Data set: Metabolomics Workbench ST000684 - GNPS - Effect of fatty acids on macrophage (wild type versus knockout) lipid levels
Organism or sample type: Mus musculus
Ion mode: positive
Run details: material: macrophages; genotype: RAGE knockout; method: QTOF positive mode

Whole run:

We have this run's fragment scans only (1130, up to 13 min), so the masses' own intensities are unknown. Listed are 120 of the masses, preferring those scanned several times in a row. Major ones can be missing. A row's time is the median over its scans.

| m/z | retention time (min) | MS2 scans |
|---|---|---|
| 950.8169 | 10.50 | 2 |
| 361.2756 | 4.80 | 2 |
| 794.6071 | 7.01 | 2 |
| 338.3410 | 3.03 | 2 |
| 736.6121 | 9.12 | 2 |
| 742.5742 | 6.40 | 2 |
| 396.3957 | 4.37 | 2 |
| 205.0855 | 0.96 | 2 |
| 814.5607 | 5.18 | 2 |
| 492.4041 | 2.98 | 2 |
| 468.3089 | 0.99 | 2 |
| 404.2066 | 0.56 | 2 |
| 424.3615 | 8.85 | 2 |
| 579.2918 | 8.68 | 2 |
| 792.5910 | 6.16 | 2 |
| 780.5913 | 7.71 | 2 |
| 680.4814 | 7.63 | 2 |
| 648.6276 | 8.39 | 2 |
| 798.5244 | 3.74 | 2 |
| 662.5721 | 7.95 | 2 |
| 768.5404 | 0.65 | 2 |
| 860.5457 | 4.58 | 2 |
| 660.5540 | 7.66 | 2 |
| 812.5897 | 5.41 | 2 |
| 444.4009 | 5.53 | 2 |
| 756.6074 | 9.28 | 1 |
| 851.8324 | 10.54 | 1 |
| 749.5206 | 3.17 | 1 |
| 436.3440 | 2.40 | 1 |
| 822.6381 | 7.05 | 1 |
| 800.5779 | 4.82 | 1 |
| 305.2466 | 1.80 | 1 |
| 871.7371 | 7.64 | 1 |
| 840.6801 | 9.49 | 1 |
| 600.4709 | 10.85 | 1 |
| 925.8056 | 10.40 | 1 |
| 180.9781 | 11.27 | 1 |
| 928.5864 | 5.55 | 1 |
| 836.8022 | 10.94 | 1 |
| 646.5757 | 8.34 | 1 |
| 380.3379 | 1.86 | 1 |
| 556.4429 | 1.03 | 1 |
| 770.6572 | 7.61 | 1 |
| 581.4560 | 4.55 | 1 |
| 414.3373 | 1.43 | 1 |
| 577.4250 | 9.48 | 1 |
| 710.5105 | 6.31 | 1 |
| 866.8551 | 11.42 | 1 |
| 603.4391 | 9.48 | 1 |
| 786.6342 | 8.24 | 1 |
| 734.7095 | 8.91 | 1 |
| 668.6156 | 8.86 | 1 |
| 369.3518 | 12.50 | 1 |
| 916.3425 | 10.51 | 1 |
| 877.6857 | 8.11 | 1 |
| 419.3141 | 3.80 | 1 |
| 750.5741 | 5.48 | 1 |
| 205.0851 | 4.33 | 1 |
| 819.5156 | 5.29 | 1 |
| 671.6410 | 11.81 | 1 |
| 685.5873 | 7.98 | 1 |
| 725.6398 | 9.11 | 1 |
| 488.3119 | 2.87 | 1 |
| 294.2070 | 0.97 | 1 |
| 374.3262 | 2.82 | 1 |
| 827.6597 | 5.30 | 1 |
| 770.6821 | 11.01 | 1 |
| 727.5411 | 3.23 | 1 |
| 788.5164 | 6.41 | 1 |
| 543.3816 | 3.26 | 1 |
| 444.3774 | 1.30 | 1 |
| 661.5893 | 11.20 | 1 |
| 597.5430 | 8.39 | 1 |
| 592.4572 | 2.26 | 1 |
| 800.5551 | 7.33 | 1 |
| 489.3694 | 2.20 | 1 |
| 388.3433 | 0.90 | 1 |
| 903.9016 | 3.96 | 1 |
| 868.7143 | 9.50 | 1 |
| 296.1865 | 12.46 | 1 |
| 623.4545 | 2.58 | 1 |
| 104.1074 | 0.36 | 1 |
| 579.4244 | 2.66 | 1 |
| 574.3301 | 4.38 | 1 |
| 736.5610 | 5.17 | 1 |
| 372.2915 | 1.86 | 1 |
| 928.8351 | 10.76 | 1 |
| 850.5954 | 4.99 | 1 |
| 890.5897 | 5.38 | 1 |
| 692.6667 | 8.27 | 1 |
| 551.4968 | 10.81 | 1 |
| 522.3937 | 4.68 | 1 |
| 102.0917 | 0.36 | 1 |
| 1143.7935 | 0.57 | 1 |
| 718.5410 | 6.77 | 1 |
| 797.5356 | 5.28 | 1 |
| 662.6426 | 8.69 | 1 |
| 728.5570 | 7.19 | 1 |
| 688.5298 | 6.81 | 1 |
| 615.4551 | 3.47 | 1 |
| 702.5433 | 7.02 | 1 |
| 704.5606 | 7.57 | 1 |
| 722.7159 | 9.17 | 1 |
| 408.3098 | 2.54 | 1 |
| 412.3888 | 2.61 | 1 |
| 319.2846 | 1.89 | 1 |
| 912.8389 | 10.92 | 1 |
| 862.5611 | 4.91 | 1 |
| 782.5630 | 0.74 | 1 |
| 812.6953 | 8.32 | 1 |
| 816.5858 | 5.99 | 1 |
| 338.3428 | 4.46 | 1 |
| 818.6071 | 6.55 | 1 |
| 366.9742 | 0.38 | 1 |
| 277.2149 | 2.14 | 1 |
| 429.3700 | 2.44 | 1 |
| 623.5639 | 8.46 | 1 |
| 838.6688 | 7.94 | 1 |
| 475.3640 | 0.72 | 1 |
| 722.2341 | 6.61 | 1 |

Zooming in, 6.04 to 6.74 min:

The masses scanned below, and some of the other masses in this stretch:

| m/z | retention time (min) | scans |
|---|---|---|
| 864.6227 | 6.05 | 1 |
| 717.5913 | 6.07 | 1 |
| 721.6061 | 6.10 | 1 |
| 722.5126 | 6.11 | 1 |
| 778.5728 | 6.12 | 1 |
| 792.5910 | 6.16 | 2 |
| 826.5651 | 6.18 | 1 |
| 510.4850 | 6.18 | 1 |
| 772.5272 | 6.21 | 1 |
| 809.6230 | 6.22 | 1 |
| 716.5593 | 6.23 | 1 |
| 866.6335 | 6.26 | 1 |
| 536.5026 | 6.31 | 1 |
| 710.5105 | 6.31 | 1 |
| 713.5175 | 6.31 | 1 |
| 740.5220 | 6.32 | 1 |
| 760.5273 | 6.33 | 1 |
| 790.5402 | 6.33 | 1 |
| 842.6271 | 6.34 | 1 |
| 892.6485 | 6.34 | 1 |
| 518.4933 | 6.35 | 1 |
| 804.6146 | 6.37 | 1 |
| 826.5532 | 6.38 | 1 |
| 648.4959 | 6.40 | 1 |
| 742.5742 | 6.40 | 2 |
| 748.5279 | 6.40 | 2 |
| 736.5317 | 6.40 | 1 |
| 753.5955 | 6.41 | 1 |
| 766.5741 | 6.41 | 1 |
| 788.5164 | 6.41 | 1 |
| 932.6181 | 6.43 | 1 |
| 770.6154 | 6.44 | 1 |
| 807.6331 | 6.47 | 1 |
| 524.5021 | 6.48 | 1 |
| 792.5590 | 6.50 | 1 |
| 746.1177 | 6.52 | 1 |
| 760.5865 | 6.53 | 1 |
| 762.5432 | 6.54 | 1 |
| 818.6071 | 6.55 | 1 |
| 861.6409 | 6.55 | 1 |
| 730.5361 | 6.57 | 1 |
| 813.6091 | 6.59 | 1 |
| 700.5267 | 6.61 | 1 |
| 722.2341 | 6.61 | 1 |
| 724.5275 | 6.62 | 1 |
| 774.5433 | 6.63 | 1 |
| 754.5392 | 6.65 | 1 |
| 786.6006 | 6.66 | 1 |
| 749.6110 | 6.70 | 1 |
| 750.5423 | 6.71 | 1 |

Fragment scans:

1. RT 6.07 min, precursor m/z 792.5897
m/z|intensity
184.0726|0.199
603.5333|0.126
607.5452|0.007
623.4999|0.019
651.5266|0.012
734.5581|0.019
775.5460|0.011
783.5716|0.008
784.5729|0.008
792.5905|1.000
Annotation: ether phosphatidylcholine; PC O-38:6; C46H82NO7P; [M+H]+. Sum composition; the individual chains are not resolved.
Assigned peaks:
184.0726 C5H15NO4P+
603.5333 C39H71O4+
792.5905 C46H83NO7P+ (precursor)

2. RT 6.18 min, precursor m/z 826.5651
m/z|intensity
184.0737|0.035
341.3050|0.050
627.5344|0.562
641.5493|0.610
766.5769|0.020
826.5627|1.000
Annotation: Tentative composition C45H81NO10P+.
Assigned peaks:
184.0737 C5H15NO4P+
341.3050 C21H41O3+
627.5344 C41H71O4+
641.5493 C42H73O4+
826.5627 C45H81NO10P+ (precursor)

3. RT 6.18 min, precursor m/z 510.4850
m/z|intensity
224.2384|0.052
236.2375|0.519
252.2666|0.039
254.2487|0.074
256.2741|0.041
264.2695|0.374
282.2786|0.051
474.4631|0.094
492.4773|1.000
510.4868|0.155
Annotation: A weak lead: Cer 32:1;O2, C32H63NO3, [M+H]+.
Assigned peaks:
224.2384 C15H30N+
236.2375 C16H30N+
254.2487 C16H32NO+
264.2695 C18H34N+
282.2786 C18H36NO+
492.4773 C32H62NO2+ (H2O lost)
510.4868 C32H64NO3+ (precursor)

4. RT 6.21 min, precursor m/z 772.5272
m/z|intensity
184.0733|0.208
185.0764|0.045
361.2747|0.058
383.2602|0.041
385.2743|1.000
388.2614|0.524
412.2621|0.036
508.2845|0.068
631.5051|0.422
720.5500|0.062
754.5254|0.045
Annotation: Ion formula C45H75NO7P+; adduct and structure open. Likely class: Glycerophospholipids.
Assigned peaks:
184.0733 C5H15NO4P+
361.2747 C23H37O3+
383.2602 C25H35O3+
508.2845 C27H43NO6P+

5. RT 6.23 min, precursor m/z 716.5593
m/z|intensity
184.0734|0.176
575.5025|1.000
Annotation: Probably PC O-32:2, C40H78NO7P, as [M+H]+.
Assigned peaks:
184.0734 C5H15NO4P+
575.5025 C37H67O4+

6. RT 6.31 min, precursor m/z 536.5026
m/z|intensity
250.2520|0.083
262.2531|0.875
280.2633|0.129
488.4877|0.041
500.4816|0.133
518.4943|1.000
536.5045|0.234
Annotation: C34H66NO3+; most likely C34H65NO3 as [M+H]+. No structure assigned. Likely class: Sphingolipids.
Assigned peaks:
250.2520 C17H32N+
262.2531 C18H32N+
280.2633 C18H34NO+
500.4816 C34H62NO+ (2 H2O lost)
518.4943 C34H64NO2+ (H2O lost)
536.5045 C34H66NO3+ (precursor)

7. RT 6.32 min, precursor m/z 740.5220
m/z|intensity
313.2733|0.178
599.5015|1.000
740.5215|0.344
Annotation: PE 36:4, C41H74NO8P, [M+H]+; phosphatidylethanolamine by its class-specific fragments.
Assigned peaks:
313.2733 C19H37O3+
599.5015 C39H67O4+
740.5215 C41H75NO8P+ (precursor)

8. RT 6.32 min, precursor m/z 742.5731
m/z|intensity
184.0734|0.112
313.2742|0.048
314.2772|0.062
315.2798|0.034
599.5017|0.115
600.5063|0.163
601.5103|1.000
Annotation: Probably PC O-34:3, C42H80NO7P, as [M+H]+. A better scan would help confirm this.
Assigned peaks:
184.0734 C5H15NO4P+
313.2742 C19H37O3+
599.5017 C39H67O4+

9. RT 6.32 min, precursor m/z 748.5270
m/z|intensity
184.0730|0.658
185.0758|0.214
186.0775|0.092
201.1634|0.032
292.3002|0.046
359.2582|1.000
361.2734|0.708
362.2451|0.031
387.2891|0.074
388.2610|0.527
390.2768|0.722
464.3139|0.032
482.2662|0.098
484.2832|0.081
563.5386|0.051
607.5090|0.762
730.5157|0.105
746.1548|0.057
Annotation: Ion formula C43H75NO7P+; adduct and structure open. Likely class: Glycerophospholipids.
Assigned peaks:
184.0730 C5H15NO4P+
292.3002 C20H38N+
359.2582 C23H35O3+
361.2734 C23H37O3+
387.2891 C25H39O3+
482.2662 C25H41NO6P+
484.2832 C25H43NO6P+
563.5386 C37H71O3+
607.5090 C41H67O3+
730.5157 C43H73NO6P+ (H2O lost)

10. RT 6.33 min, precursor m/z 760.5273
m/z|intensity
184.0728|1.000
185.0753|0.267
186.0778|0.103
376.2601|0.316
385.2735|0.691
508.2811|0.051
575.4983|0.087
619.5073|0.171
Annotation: Ion formula C44H75NO7P+; adduct and structure open. Likely class: Glycerophospholipids.
Assigned peaks:
184.0728 C5H15NO4P+
376.2601 C19H39NO4P+
508.2811 C27H43NO6P+

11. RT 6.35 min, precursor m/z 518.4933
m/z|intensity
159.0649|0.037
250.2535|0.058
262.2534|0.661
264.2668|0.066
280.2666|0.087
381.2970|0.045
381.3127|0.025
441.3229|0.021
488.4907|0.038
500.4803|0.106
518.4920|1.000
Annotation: Appears at about the same time as scan 6, and the two masses fit one molecule, C34H65NO3, as [M+H]+ there and [M+H-H2O]+ here. So this ion is probably C34H64NO2+.
Assigned peaks:
250.2535 C17H32N+
262.2534 C18H32N+
264.2668 C18H34N+
500.4803 C34H62NO+ (H2O lost)
518.4920 C34H64NO2+ (precursor)

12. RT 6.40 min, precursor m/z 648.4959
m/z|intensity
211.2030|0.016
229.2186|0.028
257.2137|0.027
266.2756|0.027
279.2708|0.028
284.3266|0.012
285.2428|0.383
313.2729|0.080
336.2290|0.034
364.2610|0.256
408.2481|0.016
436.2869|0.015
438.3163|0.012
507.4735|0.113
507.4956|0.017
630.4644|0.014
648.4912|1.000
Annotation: C35H71NO7P+; most likely C35H70NO7P as [M+H]+. No structure assigned. Likely class: Glycerophospholipids.
Assigned peaks:
285.2428 C17H33O3+
313.2729 C19H37O3+
336.2290 C16H35NO4P+
364.2610 C18H39NO4P+
408.2481 C19H39NO6P+
507.4735 C33H63O3+
648.4912 C35H71NO7P+ (precursor)

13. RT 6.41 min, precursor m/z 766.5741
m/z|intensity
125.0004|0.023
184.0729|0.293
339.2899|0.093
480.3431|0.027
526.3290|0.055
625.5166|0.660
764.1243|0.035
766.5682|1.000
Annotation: Ion formula C44H81NO7P+; adduct and structure open. Likely class: Glycerophospholipids.
Assigned peaks:
184.0729 C5H15NO4P+
339.2899 C21H39O3+
480.3431 C24H51NO6P+
526.3290 C28H49NO6P+
766.5682 C44H81NO7P+ (precursor)

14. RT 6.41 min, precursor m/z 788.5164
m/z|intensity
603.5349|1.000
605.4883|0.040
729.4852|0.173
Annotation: A weak lead: PE 38:5, C43H76NO8P, [M+Na]+. Another ion of the same compound would help confirm this.

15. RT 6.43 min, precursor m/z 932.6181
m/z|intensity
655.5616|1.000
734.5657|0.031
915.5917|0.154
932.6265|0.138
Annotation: Level 3: PI 40:4 | C49H87O13P | [M+NH4]+.
Assigned peaks:
915.5917 C49H88O13P+ (NH3 lost)
932.6265 C49H91NO13P+ (precursor)

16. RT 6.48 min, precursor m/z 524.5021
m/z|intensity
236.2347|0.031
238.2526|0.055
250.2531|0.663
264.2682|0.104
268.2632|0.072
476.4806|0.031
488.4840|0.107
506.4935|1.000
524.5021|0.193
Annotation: A weak lead: Cer 33:1;O2, C33H65NO3, [M+H]+.
Assigned peaks:
238.2526 C16H32N+
250.2531 C17H32N+
264.2682 C18H34N+
268.2632 C17H34NO+
488.4840 C33H62NO+ (2 H2O lost)
506.4935 C33H64NO2+ (H2O lost)
524.5021 C33H66NO3+ (precursor)

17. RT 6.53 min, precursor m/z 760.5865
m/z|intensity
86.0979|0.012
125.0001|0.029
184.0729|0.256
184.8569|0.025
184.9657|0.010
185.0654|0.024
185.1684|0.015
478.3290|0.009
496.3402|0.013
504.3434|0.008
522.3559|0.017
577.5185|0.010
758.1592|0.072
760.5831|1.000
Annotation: PC 34:1, C42H82NO8P, [M+H]+; phosphatidylcholine by its class-specific fragments. Only the total of carbons and double bonds is known.
Assigned peaks:
125.0001 C2H6O4P+
184.0729 C5H15NO4P+
496.3402 C24H51NO7P+
522.3559 C26H53NO7P+
760.5831 C42H83NO8P+ (precursor)

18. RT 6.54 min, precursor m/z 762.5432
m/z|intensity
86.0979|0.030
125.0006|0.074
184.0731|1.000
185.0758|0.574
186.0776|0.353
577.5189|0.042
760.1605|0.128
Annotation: ether phosphatidylcholine; PC O-36:7; C44H76NO7P; [M+H]+. Only the total of carbons and double bonds is known.
Assigned peaks:
125.0006 C2H6O4P+
184.0731 C5H15NO4P+
186.0776 C8H12NO4+
577.5189 C37H69O4+

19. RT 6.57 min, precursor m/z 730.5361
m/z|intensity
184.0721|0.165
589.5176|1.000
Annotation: Ion formula C40H77NO8P+; adduct and structure open. Likely class: Glycerophospholipids.
Assigned peaks:
184.0721 C5H15NO4P+
589.5176 C38H69O4+

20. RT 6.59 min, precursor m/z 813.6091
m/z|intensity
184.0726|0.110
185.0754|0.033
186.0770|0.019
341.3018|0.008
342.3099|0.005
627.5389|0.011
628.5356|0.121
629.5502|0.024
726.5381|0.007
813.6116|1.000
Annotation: C45H86N2O8P+; most likely C45H82NO8P as [M+NH4]+. No structure assigned. A better scan would help confirm this.
Assigned peaks:
184.0726 C5H15NO4P+
726.5381 C41H77NO7P+ (C4H9NO lost)
813.6116 C45H86N2O8P+ (precursor)
Possible structures for C45H82NO8P [M+NH4]+ (probability):
4% PE-NMe2(18:0/20:4(5Z,8Z,11Z,14Z)), CCCCCC=CCC=CCC=CCC=CCCCC(=O)OC(COC(=O)CCCCCCCCCCCCCCCCC)COP(=O)(O)OCCN(C)C
4% PE-NMe2(20:3(8Z,11Z,14Z)/18:1(9Z)), CCCCCC=CCC=CCC=CCCCCCCC(=O)OCC(COP(=O)(O)OCCN(C)C)OC(=O)CCCCCCCC=CCCCCCCCC
92% other

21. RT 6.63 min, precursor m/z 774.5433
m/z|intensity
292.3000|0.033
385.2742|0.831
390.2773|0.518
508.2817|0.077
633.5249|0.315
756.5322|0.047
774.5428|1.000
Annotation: C45H77NO7P+; most likely C45H76NO7P as [M+H]+. No structure assigned. Likely class: Glycerophospholipids.
Assigned peaks:
508.2817 C27H43NO6P+
633.5249 C43H69O3+
756.5322 C45H75NO6P+ (H2O lost)
774.5428 C45H77NO7P+ (precursor)

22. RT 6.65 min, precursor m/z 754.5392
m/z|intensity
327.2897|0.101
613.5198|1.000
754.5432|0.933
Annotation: Lipid: PE 37:4 (C42H76NO8P, [M+H]+).
Assigned peaks:
327.2897 C20H39O3+
613.5198 C40H69O4+
754.5432 C42H77NO8P+ (precursor)

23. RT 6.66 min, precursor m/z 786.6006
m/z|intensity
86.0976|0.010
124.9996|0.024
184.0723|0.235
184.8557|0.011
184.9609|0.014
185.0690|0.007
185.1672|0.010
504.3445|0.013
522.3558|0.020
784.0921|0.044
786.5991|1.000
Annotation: PC 36:2, C44H84NO8P, [M+H]+; phosphatidylcholine by its class-specific fragments.
Assigned peaks:
86.0976 C5H12N+
124.9996 C2H6O4P+
184.0723 C5H15NO4P+
504.3445 C26H51NO6P+
522.3558 C26H53NO7P+
786.5991 C44H85NO8P+ (precursor)

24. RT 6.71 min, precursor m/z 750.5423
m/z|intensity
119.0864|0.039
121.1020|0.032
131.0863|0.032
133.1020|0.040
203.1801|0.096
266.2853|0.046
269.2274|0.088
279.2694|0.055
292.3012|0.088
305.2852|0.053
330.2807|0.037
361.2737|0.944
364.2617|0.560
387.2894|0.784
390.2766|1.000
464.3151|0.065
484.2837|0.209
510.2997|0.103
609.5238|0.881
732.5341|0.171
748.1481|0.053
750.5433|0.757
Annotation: C43H77NO7P+; most likely C43H76NO7P as [M+H]+. No structure assigned. Likely class: Glycerophospholipids.
Assigned peaks:
203.1801 C15H23+
266.2853 C18H36N+
269.2274 C20H29+
279.2694 C19H35O+
292.3012 C20H38N+
305.2852 C21H37O+
361.2737 C23H37O3+
387.2894 C25H39O3+
464.3151 C23H47NO6P+
484.2837 C25H43NO6P+
510.2997 C27H45NO6P+
609.5238 C41H69O3+
732.5341 C43H75NO6P+ (H2O lost)
750.5433 C43H77NO7P+ (precursor)

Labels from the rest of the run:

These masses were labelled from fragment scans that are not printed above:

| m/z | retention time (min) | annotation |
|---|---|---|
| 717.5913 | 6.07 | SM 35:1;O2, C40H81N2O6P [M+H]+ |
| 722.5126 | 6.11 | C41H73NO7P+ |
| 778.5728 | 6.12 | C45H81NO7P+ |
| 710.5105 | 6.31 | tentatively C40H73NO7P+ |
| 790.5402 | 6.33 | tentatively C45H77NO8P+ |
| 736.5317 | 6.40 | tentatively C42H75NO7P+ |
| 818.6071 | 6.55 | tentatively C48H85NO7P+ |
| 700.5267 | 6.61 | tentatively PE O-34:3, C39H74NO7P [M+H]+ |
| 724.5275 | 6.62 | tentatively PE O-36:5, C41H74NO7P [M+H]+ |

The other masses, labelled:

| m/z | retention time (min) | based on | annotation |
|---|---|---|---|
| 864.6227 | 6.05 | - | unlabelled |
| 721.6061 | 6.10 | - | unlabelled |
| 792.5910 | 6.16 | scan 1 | PC O-38:6, C46H82NO7P [M+H]+ |
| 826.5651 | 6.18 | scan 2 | tentatively C45H81NO10P+ |
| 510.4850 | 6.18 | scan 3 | tentatively Cer 32:1;O2, C32H63NO3 [M+H]+ |
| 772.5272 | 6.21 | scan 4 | C45H75NO7P+ |
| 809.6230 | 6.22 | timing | probably [M+NH4]+ of the molecule that gives 792.5910 (PC O-38:6) |
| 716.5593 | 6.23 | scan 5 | likely PC O-32:2, C40H78NO7P [M+H]+ |
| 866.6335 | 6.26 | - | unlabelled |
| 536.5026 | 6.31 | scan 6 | probably C34H65NO3 [M+H]+ |
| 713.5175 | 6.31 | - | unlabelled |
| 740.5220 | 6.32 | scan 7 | PE 36:4, C41H74NO8P [M+H]+ |
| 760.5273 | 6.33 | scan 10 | C44H75NO7P+ |
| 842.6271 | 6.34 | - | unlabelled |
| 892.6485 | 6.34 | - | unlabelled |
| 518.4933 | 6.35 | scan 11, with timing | probably [M+H-H2O]+ of the molecule that gives 536.5026 (C34H65NO3) |
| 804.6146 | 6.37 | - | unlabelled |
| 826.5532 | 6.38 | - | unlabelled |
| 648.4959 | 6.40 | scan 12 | probably C35H70NO7P [M+H]+ |
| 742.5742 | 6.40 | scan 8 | likely PC O-34:3, C42H80NO7P [M+H]+ |
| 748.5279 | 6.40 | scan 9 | C43H75NO7P+ |
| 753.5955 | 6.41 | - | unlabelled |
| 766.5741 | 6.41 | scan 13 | C44H81NO7P+ |
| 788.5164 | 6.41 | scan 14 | tentatively PE 38:5, C43H76NO8P [M+Na]+ |
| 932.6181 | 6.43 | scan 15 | PI 40:4, C49H87O13P [M+NH4]+ |
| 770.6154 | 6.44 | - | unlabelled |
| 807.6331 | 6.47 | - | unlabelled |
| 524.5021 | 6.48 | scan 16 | tentatively Cer 33:1;O2, C33H65NO3 [M+H]+ |
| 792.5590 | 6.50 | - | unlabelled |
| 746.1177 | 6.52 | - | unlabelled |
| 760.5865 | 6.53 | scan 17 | PC 34:1, C42H82NO8P [M+H]+ |
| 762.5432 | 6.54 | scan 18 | PC O-36:7, C44H76NO7P [M+H]+ |
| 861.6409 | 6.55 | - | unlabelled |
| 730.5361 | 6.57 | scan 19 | C40H77NO8P+ |
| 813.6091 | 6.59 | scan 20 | probably C45H82NO8P [M+NH4]+ |
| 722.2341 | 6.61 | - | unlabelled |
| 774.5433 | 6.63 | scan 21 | probably C45H76NO7P [M+H]+ |
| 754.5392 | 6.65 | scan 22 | PE 37:4, C42H76NO8P [M+H]+ |
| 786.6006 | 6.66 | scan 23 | PC 36:2, C44H84NO8P [M+H]+ |
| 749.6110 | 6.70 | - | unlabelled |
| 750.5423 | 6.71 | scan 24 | probably C43H76NO7P [M+H]+ |

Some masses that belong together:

- At 6.16 min, 2 masses probably come from one molecule, PC O-38:6 (C46H82NO7P): 792.5910 [M+H]+ and 809.6230 [M+NH4]+.
- At 6.31 min, 2 masses probably come from one molecule, C34H65NO3: 536.5026 [M+H]+ and 518.4933 [M+H-H2O]+.